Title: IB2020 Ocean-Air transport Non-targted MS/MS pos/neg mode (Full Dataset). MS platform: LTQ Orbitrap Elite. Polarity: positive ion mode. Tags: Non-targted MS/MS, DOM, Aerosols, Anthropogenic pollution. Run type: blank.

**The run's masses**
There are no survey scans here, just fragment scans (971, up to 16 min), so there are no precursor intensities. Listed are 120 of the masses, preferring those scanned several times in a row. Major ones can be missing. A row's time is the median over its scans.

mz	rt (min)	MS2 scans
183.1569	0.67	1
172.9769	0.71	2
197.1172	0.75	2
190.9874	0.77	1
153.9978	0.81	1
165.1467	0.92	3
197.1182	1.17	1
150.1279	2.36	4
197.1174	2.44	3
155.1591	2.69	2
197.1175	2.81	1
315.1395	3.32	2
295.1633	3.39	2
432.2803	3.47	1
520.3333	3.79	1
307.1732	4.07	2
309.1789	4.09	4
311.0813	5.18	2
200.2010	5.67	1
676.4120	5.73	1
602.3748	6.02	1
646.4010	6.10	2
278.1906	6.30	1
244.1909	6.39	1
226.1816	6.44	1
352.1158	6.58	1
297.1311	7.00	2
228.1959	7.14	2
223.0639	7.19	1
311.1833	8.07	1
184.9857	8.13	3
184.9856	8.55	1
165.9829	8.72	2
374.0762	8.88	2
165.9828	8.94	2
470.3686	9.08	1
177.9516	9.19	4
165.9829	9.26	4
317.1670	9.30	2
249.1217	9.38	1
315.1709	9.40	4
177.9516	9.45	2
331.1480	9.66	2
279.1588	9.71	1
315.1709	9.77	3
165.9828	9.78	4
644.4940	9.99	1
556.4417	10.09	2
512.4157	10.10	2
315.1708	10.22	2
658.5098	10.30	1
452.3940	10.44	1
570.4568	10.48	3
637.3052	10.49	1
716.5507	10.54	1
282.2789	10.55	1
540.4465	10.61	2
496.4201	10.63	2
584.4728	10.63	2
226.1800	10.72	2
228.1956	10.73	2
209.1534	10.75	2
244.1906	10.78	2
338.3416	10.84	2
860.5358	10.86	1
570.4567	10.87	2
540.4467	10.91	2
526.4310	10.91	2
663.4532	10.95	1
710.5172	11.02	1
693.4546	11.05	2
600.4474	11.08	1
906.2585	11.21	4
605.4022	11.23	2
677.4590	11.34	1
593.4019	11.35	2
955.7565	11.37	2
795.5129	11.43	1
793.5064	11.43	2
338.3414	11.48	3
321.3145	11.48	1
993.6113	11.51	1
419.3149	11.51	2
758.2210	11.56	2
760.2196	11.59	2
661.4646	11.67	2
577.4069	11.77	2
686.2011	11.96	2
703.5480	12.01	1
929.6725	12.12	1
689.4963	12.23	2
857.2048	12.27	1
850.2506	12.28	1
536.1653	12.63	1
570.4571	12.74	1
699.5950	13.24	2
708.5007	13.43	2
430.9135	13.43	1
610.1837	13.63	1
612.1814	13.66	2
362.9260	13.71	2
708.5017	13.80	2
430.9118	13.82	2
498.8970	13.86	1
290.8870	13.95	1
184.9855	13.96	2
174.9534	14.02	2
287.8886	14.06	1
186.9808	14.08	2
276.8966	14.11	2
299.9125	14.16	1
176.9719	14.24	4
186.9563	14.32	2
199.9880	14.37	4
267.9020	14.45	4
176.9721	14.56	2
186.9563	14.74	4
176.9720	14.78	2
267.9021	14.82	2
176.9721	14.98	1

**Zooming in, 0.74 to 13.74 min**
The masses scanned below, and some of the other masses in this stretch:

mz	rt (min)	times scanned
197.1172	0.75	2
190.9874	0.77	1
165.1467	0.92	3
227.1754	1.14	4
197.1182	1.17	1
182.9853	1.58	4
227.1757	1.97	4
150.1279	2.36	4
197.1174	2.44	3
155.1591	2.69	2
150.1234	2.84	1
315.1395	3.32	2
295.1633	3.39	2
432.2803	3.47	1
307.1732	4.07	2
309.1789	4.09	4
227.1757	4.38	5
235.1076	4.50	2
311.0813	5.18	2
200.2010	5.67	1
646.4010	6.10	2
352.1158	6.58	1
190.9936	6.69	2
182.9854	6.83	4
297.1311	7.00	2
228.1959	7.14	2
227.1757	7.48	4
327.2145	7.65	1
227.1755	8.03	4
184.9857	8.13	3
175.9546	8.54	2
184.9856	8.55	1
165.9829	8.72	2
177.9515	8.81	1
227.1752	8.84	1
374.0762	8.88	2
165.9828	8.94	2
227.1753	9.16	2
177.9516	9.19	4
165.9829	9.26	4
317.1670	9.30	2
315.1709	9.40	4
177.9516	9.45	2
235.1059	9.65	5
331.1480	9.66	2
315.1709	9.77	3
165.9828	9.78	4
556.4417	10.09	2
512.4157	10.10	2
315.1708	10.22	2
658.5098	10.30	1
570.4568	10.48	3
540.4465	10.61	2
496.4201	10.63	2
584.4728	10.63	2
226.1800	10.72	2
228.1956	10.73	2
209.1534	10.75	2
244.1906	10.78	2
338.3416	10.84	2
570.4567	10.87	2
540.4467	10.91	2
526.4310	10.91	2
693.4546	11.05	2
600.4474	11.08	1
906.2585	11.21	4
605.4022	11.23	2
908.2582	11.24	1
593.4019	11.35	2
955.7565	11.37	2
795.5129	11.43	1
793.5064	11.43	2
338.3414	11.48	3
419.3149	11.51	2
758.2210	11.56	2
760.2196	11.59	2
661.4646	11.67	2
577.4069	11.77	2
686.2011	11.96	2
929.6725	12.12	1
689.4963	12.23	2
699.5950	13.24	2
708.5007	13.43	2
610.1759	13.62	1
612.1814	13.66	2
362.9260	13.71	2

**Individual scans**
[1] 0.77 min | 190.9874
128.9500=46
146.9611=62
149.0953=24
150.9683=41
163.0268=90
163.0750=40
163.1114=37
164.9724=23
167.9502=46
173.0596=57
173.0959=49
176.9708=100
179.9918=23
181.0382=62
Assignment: Reads as inorganic or metal-containing ion. A better scan would help confirm this.

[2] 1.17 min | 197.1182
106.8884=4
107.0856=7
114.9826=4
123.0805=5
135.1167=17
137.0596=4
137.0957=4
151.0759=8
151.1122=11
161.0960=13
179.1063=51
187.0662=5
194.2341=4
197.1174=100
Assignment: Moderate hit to Loliolide, C12(C)CC(O)CC(C)(C)C1=CC(=O)O2; C11H16O3 as [M+H]+. The formula is firmer than the structure. (Organoheterocyclic compounds > Benzofurans).
Peak assignments:
107.0856 C8H11+ loss of C3H6O3
123.0805 C8H11O+ loss of C3H6O2
135.1167 C10H15+ loss of CH2O3
137.0596 C8H9O2+ loss of C3H8O
137.0957 C9H13O+ loss of C2H4O2
151.0759 C9H11O2+ loss of C2H6O
151.1122 C10H15O+ loss of CH2O2
161.0960 C11H13O+ loss of 2 H2O
179.1063 C11H15O2+ loss of H2O
197.1174 C11H17O3+ (precursor)

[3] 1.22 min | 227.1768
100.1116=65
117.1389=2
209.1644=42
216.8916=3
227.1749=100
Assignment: Tentatively 1,8-diazacyclotetradecane-2,7-dione, O=C1CCCCC(=O)NCCCCCCN1 (C12H22N2O2, [M+H]+).
Peak assignments:
100.1116 C6H14N+
209.1644 C12H21N2O+ loss of H2O
227.1749 C12H23N2O2+ (precursor)
Ranked candidates for C12H22N2O2 [M+H]+:
1,8-diazacyclotetradecane-2,7-dione, O=C1CCCCC(=O)NCCCCCCN1 64%
other 36%

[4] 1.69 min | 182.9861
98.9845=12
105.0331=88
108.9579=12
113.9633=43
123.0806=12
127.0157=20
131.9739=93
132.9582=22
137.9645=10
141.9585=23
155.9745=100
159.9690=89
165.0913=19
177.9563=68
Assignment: Reads as inorganic or metal-containing ion.

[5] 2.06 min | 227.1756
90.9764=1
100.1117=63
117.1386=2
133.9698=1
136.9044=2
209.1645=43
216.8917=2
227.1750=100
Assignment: Composition C12H23N2O2+; not identified further.
Peak assignments:
100.1117 C6H14N+
209.1645 C12H21N2O+ loss of H2O
227.1750 C12H23N2O2+ (precursor)

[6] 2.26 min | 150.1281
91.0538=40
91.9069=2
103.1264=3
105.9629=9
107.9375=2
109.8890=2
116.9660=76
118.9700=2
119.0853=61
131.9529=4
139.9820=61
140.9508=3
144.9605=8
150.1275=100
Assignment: Composition C10H16N+; not identified further.

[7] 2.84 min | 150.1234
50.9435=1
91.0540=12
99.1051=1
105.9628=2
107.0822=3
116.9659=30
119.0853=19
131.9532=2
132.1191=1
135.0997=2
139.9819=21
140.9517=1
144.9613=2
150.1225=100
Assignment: Reads as inorganic or metal-containing ion. A better scan would help confirm this.

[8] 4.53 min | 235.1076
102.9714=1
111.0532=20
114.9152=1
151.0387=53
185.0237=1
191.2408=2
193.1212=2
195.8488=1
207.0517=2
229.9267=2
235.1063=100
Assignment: Likely formula C12H14N2O3 ([M+H]+, ion C12H15N2O3+). A better scan would help confirm this.
Peak assignments:
151.0387 C8H7O3+ loss of C4H8N2
235.1063 C12H15N2O3+ (precursor)

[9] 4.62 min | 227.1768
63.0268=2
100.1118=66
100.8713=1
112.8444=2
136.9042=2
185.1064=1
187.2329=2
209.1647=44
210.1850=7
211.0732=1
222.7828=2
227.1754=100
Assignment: Tentative composition C12H23N2O2+. A better scan would help confirm this.
Peak assignments:
100.1118 C6H14N+
209.1647 C12H21N2O+ loss of H2O
227.1754 C12H23N2O2+ (precursor)
Ranked candidates for C12H22N2O2 [M+H]+:
1,8-diazacyclotetradecane-2,7-dione, O=C1CCCCC(=O)NCCCCCCN1 15%
other 85%

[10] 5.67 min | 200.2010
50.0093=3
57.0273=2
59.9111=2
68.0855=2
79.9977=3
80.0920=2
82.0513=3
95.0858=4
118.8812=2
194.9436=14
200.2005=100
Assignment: Tentative composition C12H26NO+.

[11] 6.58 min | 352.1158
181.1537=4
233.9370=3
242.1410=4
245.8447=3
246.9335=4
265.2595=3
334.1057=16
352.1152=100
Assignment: Tentative composition C18H19NNaO5+. This ion alone may not settle the call.

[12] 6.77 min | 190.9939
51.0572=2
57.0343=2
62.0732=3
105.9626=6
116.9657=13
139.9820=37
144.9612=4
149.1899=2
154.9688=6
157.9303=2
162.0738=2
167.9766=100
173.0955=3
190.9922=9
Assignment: Reads as inorganic or metal-containing ion.

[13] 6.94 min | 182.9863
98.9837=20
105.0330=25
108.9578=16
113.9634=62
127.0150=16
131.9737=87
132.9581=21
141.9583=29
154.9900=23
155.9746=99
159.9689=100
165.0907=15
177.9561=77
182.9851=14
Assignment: Reads as inorganic or metal-containing ion.

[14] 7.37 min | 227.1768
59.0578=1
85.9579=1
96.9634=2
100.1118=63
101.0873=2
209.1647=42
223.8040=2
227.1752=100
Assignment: Likely formula C12H22N2O2 ([M+H]+, ion C12H23N2O2+).
Peak assignments:
100.1118 C6H14N+
209.1647 C12H21N2O+ loss of H2O
227.1752 C12H23N2O2+ (precursor)

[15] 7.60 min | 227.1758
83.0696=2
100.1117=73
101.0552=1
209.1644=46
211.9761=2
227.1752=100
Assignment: Tentative composition C12H23N2O2+.
Peak assignments:
100.1117 C6H14N+
209.1644 C12H21N2O+ loss of H2O
227.1752 C12H23N2O2+ (precursor)

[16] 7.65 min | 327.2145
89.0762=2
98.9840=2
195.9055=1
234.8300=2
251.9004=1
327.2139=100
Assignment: Tentative composition C18H31O5+. A better scan would help confirm this.

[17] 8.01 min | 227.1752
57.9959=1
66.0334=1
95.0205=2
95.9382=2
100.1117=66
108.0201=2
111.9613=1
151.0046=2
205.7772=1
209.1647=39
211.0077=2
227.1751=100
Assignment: Likely formula C12H22N2O2 ([M+H]+, ion C12H23N2O2+).
Peak assignments:
100.1117 C6H14N+
209.1647 C12H21N2O+ loss of H2O
227.1751 C12H23N2O2+ (precursor)

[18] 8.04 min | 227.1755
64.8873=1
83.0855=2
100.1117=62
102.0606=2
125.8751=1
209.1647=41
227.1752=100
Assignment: Composition C12H23N2O2+; not identified further.
Peak assignments:
100.1117 C6H14N+
209.1647 C12H21N2O+ loss of H2O
227.1752 C12H23N2O2+ (precursor)

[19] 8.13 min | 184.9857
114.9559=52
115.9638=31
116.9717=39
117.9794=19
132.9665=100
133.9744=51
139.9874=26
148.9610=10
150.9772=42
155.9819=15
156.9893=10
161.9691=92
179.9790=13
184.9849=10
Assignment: Reads as inorganic or metal-containing ion.

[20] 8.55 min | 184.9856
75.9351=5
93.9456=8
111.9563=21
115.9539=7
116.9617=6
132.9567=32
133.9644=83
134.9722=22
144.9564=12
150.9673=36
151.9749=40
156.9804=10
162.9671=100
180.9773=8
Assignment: Reads as inorganic or metal-containing ion.

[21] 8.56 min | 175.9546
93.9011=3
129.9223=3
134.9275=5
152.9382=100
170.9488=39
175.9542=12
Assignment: Reads as inorganic or metal-containing ion.

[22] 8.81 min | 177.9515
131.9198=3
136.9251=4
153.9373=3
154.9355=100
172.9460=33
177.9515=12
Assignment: Reads as inorganic or metal-containing ion.

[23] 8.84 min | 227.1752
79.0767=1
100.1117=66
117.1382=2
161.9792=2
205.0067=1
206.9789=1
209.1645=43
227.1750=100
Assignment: Composition C12H23N2O2+; not identified further.
Peak assignments:
100.1117 C6H14N+
209.1645 C12H21N2O+ loss of H2O
227.1750 C12H23N2O2+ (precursor)

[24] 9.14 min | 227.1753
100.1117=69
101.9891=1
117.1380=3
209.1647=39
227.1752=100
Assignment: Composition C12H23N2O2+; not identified further.
Peak assignments:
100.1117 C6H14N+
117.1380 C6H17N2+
209.1647 C12H21N2O+ loss of H2O
227.1752 C12H23N2O2+ (precursor)

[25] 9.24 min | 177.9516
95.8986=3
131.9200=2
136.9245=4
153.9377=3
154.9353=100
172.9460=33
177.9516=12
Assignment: Reads as inorganic or metal-containing ion.

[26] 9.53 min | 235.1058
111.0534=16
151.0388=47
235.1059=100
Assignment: Tentative composition C12H15N2O3+.
Peak assignments:
151.0388 C8H7O3+ loss of C4H8N2
235.1059 C12H15N2O3+ (precursor)

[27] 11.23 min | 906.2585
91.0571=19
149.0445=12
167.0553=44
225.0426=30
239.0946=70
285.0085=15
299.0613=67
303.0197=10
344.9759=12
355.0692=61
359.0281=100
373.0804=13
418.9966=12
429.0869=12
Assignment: Reads as siloxane background ion.

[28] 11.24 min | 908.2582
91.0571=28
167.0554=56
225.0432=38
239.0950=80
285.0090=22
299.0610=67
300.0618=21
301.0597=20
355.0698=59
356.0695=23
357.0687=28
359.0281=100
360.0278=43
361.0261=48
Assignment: Reads as siloxane background ion.

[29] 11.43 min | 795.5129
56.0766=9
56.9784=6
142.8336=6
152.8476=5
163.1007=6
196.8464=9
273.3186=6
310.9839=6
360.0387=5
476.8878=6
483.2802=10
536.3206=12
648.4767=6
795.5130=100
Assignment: Tentative composition C42H74NaO12+. The selected precursor is its M+2 isotope peak.

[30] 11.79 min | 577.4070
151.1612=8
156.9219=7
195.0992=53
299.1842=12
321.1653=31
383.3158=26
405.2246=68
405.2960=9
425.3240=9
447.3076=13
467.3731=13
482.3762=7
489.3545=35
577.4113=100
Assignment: Formula candidates: C32H58NaO7+, score 0.20. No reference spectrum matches.

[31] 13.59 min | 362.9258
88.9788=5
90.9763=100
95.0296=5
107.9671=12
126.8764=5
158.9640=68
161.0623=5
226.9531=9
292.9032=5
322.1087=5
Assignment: Reads as salt cluster ion.

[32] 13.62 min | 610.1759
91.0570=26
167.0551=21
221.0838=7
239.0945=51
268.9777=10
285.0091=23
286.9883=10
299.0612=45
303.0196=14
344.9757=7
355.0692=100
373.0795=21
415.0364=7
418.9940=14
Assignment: Reads as siloxane background ion.

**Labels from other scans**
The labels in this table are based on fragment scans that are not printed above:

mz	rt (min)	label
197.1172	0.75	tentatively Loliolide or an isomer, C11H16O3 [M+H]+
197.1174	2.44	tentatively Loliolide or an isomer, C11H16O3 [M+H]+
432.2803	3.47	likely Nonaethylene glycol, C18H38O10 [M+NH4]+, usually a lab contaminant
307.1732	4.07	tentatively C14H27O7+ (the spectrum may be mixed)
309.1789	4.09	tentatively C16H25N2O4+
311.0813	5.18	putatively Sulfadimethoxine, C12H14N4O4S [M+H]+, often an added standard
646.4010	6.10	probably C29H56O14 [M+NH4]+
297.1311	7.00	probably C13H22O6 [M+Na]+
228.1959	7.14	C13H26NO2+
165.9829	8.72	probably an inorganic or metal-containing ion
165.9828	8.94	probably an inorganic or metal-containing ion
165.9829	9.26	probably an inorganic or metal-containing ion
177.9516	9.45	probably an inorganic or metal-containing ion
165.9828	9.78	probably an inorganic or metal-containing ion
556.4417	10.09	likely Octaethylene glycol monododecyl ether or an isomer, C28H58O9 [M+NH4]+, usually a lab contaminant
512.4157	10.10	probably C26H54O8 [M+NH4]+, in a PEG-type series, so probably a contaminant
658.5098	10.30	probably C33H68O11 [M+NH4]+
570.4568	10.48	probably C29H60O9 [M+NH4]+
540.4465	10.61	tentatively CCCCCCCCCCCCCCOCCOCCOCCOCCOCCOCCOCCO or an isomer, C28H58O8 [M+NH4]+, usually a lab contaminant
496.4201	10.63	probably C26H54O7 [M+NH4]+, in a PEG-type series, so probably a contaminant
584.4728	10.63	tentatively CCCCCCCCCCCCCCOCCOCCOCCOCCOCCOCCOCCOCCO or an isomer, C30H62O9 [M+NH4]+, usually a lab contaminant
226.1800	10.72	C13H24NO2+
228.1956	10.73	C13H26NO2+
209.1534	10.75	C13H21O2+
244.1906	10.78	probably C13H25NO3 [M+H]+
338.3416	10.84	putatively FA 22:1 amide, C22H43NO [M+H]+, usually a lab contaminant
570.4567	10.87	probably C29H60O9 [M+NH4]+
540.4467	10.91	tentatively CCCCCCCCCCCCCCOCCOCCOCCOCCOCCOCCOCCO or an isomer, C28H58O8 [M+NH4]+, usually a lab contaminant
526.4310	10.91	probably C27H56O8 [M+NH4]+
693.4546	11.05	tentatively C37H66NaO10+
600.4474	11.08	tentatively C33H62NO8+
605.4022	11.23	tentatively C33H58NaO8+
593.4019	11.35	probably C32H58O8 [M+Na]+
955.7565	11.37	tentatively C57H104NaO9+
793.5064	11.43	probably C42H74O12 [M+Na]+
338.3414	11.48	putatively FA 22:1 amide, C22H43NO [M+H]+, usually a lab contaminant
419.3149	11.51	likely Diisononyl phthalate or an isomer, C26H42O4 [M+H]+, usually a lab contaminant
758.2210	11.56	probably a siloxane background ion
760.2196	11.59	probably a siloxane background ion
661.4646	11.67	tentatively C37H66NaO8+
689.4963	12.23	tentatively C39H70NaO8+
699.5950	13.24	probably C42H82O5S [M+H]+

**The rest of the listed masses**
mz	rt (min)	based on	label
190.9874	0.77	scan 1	probably an inorganic or metal-containing ion
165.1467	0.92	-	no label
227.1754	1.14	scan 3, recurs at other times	tentatively 1,8-diazacyclotetradecane-2,7-dione, C12H22N2O2 [M+H]+, usually a lab contaminant (perhaps background, or a peak's tail)
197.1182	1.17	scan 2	tentatively Loliolide or an isomer, C11H16O3 [M+H]+
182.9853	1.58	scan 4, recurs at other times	probably an inorganic or metal-containing ion (perhaps background, or a peak's tail)
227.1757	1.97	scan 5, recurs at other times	C12H23N2O2+ (perhaps background, or a peak's tail)
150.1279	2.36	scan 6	probably C10H16N+
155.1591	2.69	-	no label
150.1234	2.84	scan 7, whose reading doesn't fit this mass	no label
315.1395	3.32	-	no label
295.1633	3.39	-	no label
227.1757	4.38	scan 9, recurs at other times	tentatively C12H23N2O2+ (perhaps background, or a peak's tail)
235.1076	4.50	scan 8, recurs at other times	probably C12H14N2O3 [M+H]+ (perhaps background, or a peak's tail)
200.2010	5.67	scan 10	tentatively C12H26NO+
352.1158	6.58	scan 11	tentatively C18H19NNaO5+
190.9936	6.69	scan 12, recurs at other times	probably an inorganic or metal-containing ion (perhaps background, or a peak's tail)
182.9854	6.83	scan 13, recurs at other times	probably an inorganic or metal-containing ion (perhaps background, or a peak's tail)
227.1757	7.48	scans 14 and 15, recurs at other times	probably C12H22N2O2 [M+H]+ (perhaps background, or a peak's tail)
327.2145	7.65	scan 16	tentatively C18H31O5+
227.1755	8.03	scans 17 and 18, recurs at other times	probably C12H22N2O2 [M+H]+ (perhaps background, or a peak's tail)
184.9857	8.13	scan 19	probably an inorganic or metal-containing ion
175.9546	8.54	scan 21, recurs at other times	probably an inorganic or metal-containing ion (perhaps background, or a peak's tail)
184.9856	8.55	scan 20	probably an inorganic or metal-containing ion
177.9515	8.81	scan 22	probably an inorganic or metal-containing ion
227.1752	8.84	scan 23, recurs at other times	C12H23N2O2+ (perhaps background, or a peak's tail)
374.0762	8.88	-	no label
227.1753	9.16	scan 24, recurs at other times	C12H23N2O2+ (perhaps background, or a peak's tail)
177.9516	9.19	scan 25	probably an inorganic or metal-containing ion
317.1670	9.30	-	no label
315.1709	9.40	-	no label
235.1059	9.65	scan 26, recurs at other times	tentatively C12H15N2O3+ (perhaps background, or a peak's tail)
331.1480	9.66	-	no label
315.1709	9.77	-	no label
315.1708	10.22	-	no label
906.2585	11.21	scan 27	probably a siloxane background ion
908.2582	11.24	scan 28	probably a siloxane background ion
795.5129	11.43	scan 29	perhaps an isotope peak of C42H74NaO12+
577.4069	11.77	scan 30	no label
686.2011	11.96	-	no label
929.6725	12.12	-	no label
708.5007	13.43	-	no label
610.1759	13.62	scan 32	probably a siloxane background ion
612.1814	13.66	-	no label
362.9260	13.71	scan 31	probably a salt cluster ion